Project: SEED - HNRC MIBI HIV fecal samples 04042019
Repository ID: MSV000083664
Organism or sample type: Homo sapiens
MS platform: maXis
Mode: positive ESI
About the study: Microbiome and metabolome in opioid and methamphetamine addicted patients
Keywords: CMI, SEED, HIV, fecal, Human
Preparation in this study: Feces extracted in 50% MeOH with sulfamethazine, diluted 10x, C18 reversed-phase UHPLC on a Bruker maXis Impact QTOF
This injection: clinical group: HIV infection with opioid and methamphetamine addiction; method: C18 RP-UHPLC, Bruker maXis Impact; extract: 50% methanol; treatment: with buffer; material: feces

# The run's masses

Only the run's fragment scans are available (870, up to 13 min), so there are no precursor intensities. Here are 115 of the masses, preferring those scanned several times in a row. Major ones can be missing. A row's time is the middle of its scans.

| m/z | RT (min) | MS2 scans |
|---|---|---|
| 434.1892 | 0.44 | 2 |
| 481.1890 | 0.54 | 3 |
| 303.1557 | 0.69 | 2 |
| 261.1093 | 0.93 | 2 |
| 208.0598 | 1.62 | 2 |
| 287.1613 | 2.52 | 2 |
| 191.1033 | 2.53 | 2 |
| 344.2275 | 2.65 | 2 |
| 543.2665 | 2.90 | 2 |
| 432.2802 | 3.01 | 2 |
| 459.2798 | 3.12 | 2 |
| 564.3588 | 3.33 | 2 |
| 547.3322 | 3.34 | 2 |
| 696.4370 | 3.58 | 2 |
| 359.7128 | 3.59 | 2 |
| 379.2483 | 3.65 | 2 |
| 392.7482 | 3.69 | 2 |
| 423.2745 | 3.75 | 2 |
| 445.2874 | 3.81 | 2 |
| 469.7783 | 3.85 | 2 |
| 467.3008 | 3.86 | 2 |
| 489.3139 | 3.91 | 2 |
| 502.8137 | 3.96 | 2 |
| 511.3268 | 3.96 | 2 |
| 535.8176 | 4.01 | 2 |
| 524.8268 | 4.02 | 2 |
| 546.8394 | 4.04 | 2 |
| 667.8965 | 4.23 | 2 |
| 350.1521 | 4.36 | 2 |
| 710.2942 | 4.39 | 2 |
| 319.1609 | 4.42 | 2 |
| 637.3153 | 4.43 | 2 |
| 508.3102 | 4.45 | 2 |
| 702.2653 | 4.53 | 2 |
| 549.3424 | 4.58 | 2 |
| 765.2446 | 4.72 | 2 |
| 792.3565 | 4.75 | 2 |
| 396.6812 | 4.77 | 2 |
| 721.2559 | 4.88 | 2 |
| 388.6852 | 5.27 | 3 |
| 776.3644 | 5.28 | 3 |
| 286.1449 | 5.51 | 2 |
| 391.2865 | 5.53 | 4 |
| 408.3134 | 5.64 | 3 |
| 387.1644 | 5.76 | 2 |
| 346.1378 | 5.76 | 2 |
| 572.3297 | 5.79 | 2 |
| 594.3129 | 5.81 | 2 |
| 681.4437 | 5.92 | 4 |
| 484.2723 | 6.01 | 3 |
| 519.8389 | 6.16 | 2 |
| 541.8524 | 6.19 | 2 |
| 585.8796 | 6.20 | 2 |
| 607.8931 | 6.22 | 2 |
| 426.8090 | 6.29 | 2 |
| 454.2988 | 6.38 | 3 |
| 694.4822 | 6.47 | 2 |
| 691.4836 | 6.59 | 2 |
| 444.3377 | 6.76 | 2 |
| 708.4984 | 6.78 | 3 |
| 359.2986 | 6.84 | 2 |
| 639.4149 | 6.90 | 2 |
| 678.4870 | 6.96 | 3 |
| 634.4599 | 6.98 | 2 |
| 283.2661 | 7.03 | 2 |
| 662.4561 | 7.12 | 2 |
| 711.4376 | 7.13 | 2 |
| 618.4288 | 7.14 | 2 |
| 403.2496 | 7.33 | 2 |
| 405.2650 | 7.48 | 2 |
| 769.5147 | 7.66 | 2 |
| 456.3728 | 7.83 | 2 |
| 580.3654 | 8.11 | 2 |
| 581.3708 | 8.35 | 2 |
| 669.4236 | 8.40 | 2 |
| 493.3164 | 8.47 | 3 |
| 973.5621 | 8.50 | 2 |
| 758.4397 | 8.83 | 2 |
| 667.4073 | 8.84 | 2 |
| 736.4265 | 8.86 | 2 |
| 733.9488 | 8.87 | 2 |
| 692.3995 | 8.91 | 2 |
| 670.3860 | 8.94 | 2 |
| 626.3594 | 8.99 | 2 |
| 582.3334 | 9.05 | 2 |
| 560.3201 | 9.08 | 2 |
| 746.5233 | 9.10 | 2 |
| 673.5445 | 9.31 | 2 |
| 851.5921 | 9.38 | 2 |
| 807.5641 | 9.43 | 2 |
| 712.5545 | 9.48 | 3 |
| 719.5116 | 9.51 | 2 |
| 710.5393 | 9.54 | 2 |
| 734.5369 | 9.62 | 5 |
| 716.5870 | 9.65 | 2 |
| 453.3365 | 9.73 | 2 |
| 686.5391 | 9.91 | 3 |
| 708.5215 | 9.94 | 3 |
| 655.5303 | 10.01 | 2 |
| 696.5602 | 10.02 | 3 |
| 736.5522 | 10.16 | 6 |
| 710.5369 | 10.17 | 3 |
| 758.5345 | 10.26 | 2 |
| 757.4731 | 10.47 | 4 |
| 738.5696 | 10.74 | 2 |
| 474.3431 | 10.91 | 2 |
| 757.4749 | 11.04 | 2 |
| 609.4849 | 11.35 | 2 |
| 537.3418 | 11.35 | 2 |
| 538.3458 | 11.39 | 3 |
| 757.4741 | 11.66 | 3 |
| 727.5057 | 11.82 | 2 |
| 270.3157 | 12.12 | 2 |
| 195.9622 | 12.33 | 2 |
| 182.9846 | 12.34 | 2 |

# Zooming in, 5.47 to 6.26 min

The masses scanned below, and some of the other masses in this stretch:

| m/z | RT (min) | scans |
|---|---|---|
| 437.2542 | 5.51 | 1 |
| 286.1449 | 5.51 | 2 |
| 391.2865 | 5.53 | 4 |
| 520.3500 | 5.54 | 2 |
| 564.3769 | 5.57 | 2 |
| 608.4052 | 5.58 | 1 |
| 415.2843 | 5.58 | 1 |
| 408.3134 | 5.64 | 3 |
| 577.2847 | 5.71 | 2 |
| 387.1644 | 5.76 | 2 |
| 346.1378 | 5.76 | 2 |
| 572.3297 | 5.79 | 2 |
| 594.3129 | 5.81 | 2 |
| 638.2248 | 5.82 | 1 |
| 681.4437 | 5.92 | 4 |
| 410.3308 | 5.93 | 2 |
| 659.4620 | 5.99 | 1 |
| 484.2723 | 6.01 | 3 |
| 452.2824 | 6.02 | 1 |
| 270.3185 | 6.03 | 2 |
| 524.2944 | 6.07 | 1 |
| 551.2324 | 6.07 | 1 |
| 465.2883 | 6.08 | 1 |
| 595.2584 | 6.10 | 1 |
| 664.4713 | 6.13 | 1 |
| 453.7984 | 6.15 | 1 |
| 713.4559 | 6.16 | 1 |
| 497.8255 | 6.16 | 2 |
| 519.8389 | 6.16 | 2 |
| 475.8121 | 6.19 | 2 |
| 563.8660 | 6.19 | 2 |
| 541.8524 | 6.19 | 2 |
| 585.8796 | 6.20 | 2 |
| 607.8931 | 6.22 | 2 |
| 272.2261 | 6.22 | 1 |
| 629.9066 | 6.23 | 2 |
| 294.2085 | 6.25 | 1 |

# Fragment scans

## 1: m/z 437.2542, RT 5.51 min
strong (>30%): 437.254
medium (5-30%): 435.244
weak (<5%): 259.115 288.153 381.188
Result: C22H38NaO7+; most likely C22H38O7 as [M+Na]+. No structure assigned. Another ion of the same compound would help confirm this. (p = 0.83).
Peak assignments: 259.115 = C10H20NaO6+; 381.188 = C18H30NaO7+; 437.254 = precursor

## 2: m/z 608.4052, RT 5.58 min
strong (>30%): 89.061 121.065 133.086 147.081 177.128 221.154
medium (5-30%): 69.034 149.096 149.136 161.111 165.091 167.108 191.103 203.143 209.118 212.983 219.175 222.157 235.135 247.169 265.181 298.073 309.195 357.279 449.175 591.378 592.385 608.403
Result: C30H58NO11+; most likely C30H54O11 as [M+NH4]+. No structure assigned. A better scan would help confirm this. (p = 0.91).
Chance of each structure for C30H54O11 [M+NH4]+: CC(C)(C)c1ccc(OCCOCCOCCOCCOCCOCCOCCOCCOCCOCCO)cc1 (in silico), p=0.18; CCCCc1ccc(OCCOCCOCCOCCOCCOCCOCCOCCOCCOCCO)cc1, p=0.05; none of these, p=0.77
Peak assignments: 69.034 = C4H5O+; 89.061 = C4H9O2+; 121.065 = C8H9O+; 147.081 = C10H11O+; 149.096 = C10H13O+; 165.091 = C10H13O2+; 167.108 = C10H15O2+; 177.128 = C12H17O+; 203.143 = C14H19O+; 209.118 = C12H17O3+; 219.175 = C15H23O+; 221.154 = C14H21O2+; 247.169 = C16H23O2+; 265.181 = C16H25O3+; 591.378 = C30H55O11+; 608.403 = precursor

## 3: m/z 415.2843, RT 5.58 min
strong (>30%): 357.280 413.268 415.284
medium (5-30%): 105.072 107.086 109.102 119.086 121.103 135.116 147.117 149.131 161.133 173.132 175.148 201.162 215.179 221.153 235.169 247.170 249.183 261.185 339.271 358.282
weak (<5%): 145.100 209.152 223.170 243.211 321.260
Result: Ion formula C24H40NaO4+; adduct and structure open.

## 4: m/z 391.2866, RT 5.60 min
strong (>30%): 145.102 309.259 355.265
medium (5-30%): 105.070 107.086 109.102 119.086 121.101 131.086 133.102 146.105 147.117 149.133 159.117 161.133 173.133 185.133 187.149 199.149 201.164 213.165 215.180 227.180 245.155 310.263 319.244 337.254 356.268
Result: [M+H]+, C24H38O4, CC(CCC(=O)O)C1CCC2C3CCC4CC(O)CCC4(C)C3CC(=O)C12C, 12-Ketolithocholic acid [level 2].
Peak assignments: 105.070 = C8H9+; 107.086 = C8H11+; 109.102 = C8H13+; 119.086 = C9H11+; 121.101 = C9H13+; 131.086 = C10H11+; 145.102 = C11H13+; 147.117 = C11H15+; 149.133 = C11H17+; 159.117 = C12H15+; 161.133 = C12H17+; 173.133 = C13H17+; 185.133 = C14H17+; 187.149 = C14H19+; 199.149 = C15H19+; 201.164 = C15H21+; 213.165 = C16H21+; 215.180 = C16H23+; 227.180 = C17H23+; 245.155 = C16H21O2+; 309.259 = C23H33+; 319.244 = C24H31+; 337.254 = C24H33O+; 355.265 = C24H35O2+

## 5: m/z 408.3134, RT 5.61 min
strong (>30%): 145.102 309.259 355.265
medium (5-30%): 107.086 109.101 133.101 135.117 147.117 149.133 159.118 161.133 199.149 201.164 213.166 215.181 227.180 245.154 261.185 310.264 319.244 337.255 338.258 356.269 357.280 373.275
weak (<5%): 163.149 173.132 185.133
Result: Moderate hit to 12-Ketolithocholic acid, CC(CCC(=O)O)C1CCC2C3CCC4CC(O)CCC4(C)C3CC(=O)C12C; C24H38O4 as [M+NH4]+. The formula is firmer than the structure.
Peak assignments: 107.086 = C8H11+; 109.101 = C8H13+; 135.117 = C10H15+; 145.102 = C11H13+; 147.117 = C11H15+; 149.133 = C11H17+; 159.118 = C12H15+; 161.133 = C12H17+; 163.149 = C12H19+; 173.132 = C13H17+; 185.133 = C14H17+; 199.149 = C15H19+; 201.164 = C15H21+; 215.181 = C16H23+; 309.259 = C23H33+; 337.255 = C24H33O+; 355.265 = C24H35O2+; 373.275 = C24H37O3+

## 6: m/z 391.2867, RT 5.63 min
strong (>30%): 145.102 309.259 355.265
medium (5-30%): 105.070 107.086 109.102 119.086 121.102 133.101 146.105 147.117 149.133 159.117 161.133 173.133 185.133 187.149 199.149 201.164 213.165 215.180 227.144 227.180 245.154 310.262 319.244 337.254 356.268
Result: C24H38O4, seen as [M+H]+. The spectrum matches 12-Ketolithocholic acid, CC(CCC(=O)O)C1CCC2C3CCC4CC(O)CCC4(C)C3CC(=O)C12C (MSI level 2).
Peak assignments: 105.070 = C8H9+; 107.086 = C8H11+; 109.102 = C8H13+; 119.086 = C9H11+; 121.102 = C9H13+; 145.102 = C11H13+; 147.117 = C11H15+; 149.133 = C11H17+; 159.117 = C12H15+; 161.133 = C12H17+; 173.133 = C13H17+; 185.133 = C14H17+; 187.149 = C14H19+; 199.149 = C15H19+; 201.164 = C15H21+; 213.165 = C16H21+; 215.180 = C16H23+; 227.180 = C17H23+; 245.154 = C16H21O2+; 309.259 = C23H33+; 319.244 = C24H31+; 337.254 = C24H33O+; 355.265 = C24H35O2+

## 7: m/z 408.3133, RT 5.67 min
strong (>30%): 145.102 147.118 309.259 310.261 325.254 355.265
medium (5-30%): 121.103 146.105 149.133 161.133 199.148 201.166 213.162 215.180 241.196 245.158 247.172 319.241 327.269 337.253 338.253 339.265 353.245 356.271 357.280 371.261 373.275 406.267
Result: Likely 12-Ketolithocholic acid, CC(CCC(=O)O)C1CCC2C3CCC4CC(O)CCC4(C)C3CC(=O)C12C or a close isomer (C24H38O4, [M+NH4]+). (p = 0.83).
Chance of each structure for C24H38O4 [M+NH4]+: 12-Ketolithocholic acid, CC(CCC(=O)O)C1CCC2C3CCC4CC(O)CCC4(C)C3CC(=O)C12C, p=0.38; 7alpha-hydroxy-3-oxo-5beta-cholan-24-oate, CC(CCC(=O)O)C1CCC2C3C(O)CC4CC(=O)CCC4(C)C3CCC12C, p=0.08; 7beta-Hydroxy-12-oxo-5beta-cholan-24-oic Acid, CC(CCC(=O)O)C1CCC2C3C(O)CC4CCCCC4(C)C3CC(=O)C12C, p=0.05; CC(CCC(=O)O)C1CCC2C3CC(=O)C4CC(O)CCC4(C)C3CCC12C, p=0.03; none of these, p=0.46
Peak assignments: 121.103 = C9H13+; 145.102 = C11H13+; 147.118 = C11H15+; 149.133 = C11H17+; 161.133 = C12H17+; 199.148 = C15H19+; 213.162 = C16H21+; 215.180 = C16H23+; 309.259 = C23H33+; 319.241 = C24H31+; 325.254 = C23H33O+; 327.269 = C23H35O+; 337.253 = C24H33O+; 355.265 = C24H35O2+; 373.275 = C24H37O3+

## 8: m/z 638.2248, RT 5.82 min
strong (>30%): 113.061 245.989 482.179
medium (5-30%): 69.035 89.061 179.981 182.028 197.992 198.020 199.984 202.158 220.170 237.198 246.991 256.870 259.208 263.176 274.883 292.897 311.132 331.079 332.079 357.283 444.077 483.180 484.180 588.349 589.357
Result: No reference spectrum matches. No formula scored well. Low-mass fragments fit 113.061 C6H9O2+, 89.061 C4H9O2+, 69.035 C4H5O+.

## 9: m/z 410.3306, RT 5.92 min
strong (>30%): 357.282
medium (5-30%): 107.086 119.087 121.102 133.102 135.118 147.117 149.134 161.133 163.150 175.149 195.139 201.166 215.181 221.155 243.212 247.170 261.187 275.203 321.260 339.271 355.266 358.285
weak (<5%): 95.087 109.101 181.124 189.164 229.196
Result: Likely Deoxycholic acid, CC(CCC(=O)O)C1CCC2C3CCC4CC(O)CCC4(C)C3CC(O)C12C or a close isomer (C24H40O4, [M+NH4]+). (p = 0.84).
Chance of each structure for C24H40O4 [M+NH4]+: Deoxycholic acid, CC(CCC(=O)O)C1CCC2C3CCC4CC(O)CCC4(C)C3CC(O)C12C, p=0.41; Hyodeoxycholic acid, CC(CCC(=O)O)C1CCC2C3CC(O)C4CC(O)CCC4(C)C3CCC12C, p=0.08; ChenoDeoxyCholic acid, CC(CCC(=O)O)C1CCC2C3C(O)CC4CC(O)CCC4(C)C3CCC12C, p=0.08; CC(CCC(=O)O)C1CCC2C3CCC4CC(O)CCC4(C)C3C(O)CC12C, p=0.04; 11beta,12beta-Dihydroxy-5beta-cholan-24-oic Acid, CC(CCC(=O)O)C1CCC2C3CCC4CCCCC4(C)C3C(O)C(O)C12C, p=0.04; none of these, p=0.35
Peak assignments: 107.086 = C8H11+; 109.101 = C8H13+; 119.087 = C9H11+; 121.102 = C9H13+; 135.118 = C10H15+; 147.117 = C11H15+; 149.134 = C11H17+; 161.133 = C12H17+; 175.149 = C13H19+; 189.164 = C14H21+; 195.139 = C12H19O2+; 215.181 = C16H23+; 221.155 = C14H21O2+; 321.260 = C24H33+; 339.271 = C24H35O+; 357.282 = C24H37O2+

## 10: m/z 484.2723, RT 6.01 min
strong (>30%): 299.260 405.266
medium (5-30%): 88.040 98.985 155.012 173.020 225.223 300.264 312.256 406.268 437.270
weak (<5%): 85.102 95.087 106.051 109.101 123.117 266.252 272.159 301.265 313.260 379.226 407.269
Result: Likely the lipid LPS 15:0 (C21H42NO9P, [M+H]+). (p = 0.83).
Peak assignments: 88.040 = C3H6NO2+; 98.985 = H4O4P+; 173.020 = C3H10O6P+; 225.223 = C15H29O+; 299.260 = C18H35O3+

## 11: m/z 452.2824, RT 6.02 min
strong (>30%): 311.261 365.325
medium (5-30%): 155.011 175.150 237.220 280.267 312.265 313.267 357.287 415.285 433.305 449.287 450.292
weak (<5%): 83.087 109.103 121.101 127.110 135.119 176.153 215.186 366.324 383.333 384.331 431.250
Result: Ion formula C21H43NO7P+; adduct and structure open. (p = 0.96).
Peak assignments: 121.101 = C9H13+; 127.110 = C8H15O+; 237.220 = C16H29O+; 311.261 = C19H35O3+

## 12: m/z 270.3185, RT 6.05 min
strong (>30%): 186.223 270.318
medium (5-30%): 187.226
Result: Ion formula C18H40N+; adduct and structure open. A better scan would help confirm this. (p = 0.95).
Peak assignments: 186.223 = C12H28N+; 270.318 = precursor

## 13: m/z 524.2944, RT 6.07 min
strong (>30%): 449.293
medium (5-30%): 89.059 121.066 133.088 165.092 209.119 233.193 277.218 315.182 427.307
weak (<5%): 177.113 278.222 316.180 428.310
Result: C24H46NO9S+; most likely C24H42O9S as [M+NH4]+. No structure assigned. A better scan would help confirm this. (p = 0.78).
Chance of each structure for C24H42O9S [M+NH4]+: CC(C)(C)CC(C)(C)c1ccc(OCCOCCOCCOCCOCCOS(=O)(=O)O)cc1 (in silico), p=0.15; none of these, p=0.85
Peak assignments: 89.059 = C4H9O2+; 121.066 = C8H9O+; 165.092 = C10H13O2+; 233.193 = C13H29OS+; 315.182 = C16H27O6+; 427.307 = C24H43O6+; 449.293 = C23H45O6S+

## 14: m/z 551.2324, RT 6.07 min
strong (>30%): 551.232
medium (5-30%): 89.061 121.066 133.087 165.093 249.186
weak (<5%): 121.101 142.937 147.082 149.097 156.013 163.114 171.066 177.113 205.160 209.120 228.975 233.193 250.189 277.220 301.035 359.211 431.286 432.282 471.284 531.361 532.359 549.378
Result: Appears at about the same time as scan 13, and together they fit one molecule, C24H42O9S, as [M+NH4]+ there and [M+2Na-H]+ here. Without that clue: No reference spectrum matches. No formula scored well. Low-mass fragments fit 121.101 C9H13+.

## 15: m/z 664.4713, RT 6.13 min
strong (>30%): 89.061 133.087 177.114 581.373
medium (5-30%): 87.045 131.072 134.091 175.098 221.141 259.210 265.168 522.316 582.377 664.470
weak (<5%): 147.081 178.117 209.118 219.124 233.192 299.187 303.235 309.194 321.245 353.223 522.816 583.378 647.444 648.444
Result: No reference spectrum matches. No formula scored well. Low-mass fragments fit 89.061 C4H9O2+, 87.045 C4H7O2+.

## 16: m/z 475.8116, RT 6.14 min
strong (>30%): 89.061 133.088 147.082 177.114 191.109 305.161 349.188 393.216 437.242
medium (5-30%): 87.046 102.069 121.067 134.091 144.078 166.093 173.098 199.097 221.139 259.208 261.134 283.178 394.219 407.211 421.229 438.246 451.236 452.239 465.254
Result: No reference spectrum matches. No formula scored well. Low-mass fragments fit 89.061 C4H9O2+, 87.046 C4H7O2+.

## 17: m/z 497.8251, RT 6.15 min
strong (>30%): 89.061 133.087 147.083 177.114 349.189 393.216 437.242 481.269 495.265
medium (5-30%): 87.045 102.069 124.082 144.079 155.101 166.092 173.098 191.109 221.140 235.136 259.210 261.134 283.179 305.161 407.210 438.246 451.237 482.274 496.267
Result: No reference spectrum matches. No formula scored well. Low-mass fragments fit 89.061 C4H9O2+, 87.045 C4H7O2+.

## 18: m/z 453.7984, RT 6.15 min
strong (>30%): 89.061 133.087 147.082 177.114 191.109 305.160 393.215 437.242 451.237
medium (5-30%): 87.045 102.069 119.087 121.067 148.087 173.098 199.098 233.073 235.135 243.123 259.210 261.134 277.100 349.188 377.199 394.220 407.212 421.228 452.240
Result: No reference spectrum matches. No formula scored well. Low-mass fragments fit 89.061 C4H9O2+, 87.045 C4H7O2+.

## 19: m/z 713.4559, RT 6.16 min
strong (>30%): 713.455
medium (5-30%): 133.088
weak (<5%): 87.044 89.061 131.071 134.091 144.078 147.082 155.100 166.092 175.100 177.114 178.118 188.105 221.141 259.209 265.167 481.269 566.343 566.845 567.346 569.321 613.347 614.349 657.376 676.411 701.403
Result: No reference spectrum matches. No formula scored well. Low-mass fragments fit 89.061 C4H9O2+, 87.044 C4H7O2+.

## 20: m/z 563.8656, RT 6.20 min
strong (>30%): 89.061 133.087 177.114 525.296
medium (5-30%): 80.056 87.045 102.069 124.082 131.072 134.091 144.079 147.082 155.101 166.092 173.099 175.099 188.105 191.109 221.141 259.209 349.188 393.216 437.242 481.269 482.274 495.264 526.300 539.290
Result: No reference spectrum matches. No formula scored well. Low-mass fragments fit 89.061 C4H9O2+, 87.045 C4H7O2+.

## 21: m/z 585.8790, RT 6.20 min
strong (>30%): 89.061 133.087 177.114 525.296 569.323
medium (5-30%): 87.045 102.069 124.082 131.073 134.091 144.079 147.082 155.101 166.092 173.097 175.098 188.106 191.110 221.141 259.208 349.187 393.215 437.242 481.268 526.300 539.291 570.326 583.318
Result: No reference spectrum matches. No formula scored well. Low-mass fragments fit 89.061 C4H9O2+, 87.045 C4H7O2+.

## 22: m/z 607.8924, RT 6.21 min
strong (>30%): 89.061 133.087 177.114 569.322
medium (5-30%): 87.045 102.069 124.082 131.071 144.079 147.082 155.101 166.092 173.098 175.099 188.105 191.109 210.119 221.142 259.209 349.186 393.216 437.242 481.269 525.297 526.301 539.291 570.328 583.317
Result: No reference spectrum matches. No formula scored well. Low-mass fragments fit 89.061 C4H9O2+, 87.045 C4H7O2+.

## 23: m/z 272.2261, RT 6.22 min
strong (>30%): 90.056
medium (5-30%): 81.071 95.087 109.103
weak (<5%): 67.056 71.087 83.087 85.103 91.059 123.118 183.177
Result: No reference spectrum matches. No formula scored well. Low-mass fragments fit 81.071 C6H9+.

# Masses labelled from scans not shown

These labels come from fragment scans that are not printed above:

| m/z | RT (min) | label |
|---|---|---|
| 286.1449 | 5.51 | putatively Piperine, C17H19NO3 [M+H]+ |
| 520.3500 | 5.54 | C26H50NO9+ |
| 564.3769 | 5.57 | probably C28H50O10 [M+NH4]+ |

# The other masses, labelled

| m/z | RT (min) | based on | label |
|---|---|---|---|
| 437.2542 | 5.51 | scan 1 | probably C22H38O7 [M+Na]+ |
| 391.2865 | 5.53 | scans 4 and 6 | putatively 12-Ketolithocholic acid, C24H38O4 [M+H]+ |
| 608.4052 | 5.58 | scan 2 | probably C30H54O11 [M+NH4]+ |
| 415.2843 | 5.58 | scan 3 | probably C24H40NaO4+ |
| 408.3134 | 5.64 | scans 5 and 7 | likely 12-Ketolithocholic acid or an isomer, C24H38O4 [M+NH4]+ |
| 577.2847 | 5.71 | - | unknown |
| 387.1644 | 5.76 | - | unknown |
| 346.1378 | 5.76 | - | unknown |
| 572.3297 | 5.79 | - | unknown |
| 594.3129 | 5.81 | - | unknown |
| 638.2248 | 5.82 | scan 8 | unknown |
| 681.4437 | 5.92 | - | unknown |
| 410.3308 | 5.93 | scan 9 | likely Deoxycholic acid or an isomer, C24H40O4 [M+NH4]+ |
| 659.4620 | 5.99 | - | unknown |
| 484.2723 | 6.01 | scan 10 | likely LPS 15:0, C21H42NO9P [M+H]+ |
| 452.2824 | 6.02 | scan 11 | C21H43NO7P+ |
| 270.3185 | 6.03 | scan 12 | probably C18H40N+ |
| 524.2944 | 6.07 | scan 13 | probably C24H42O9S [M+NH4]+ |
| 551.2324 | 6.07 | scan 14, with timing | probably [M+2Na-H]+ of the molecule that gives 524.2944 (C24H42O9S) |
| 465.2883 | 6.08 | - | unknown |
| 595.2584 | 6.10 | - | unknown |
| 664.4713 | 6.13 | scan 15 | unknown |
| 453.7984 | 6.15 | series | likely a PEG-type polymer or detergent, in a series 44.026 Da apart in neutral mass |
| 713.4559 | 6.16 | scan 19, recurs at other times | unknown (perhaps background, or a peak's tail) |
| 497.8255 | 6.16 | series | likely a PEG-type polymer or detergent, in a series 44.026 Da apart in neutral mass |
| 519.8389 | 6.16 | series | likely a PEG-type polymer or detergent, in a series 44.026 Da apart in neutral mass |
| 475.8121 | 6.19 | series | likely a PEG-type polymer or detergent, in a series 44.026 Da apart in neutral mass |
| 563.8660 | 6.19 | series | likely a PEG-type polymer or detergent, in a series 44.026 Da apart in neutral mass |
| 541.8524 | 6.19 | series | likely a PEG-type polymer or detergent, in a series 44.026 Da apart in neutral mass |
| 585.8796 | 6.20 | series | likely a PEG-type polymer or detergent, in a series 44.026 Da apart in neutral mass |
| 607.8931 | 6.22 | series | likely a PEG-type polymer or detergent, in a series 44.026 Da apart in neutral mass |
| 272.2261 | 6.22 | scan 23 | unknown |
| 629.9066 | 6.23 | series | likely a PEG-type polymer or detergent, in a series 44.026 Da apart in neutral mass |
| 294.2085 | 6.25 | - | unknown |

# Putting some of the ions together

- At 6.07 min, 2 masses probably come from one molecule, C24H42O9S: 524.2944 [M+NH4]+ and 551.2324 [M+2Na-H]+.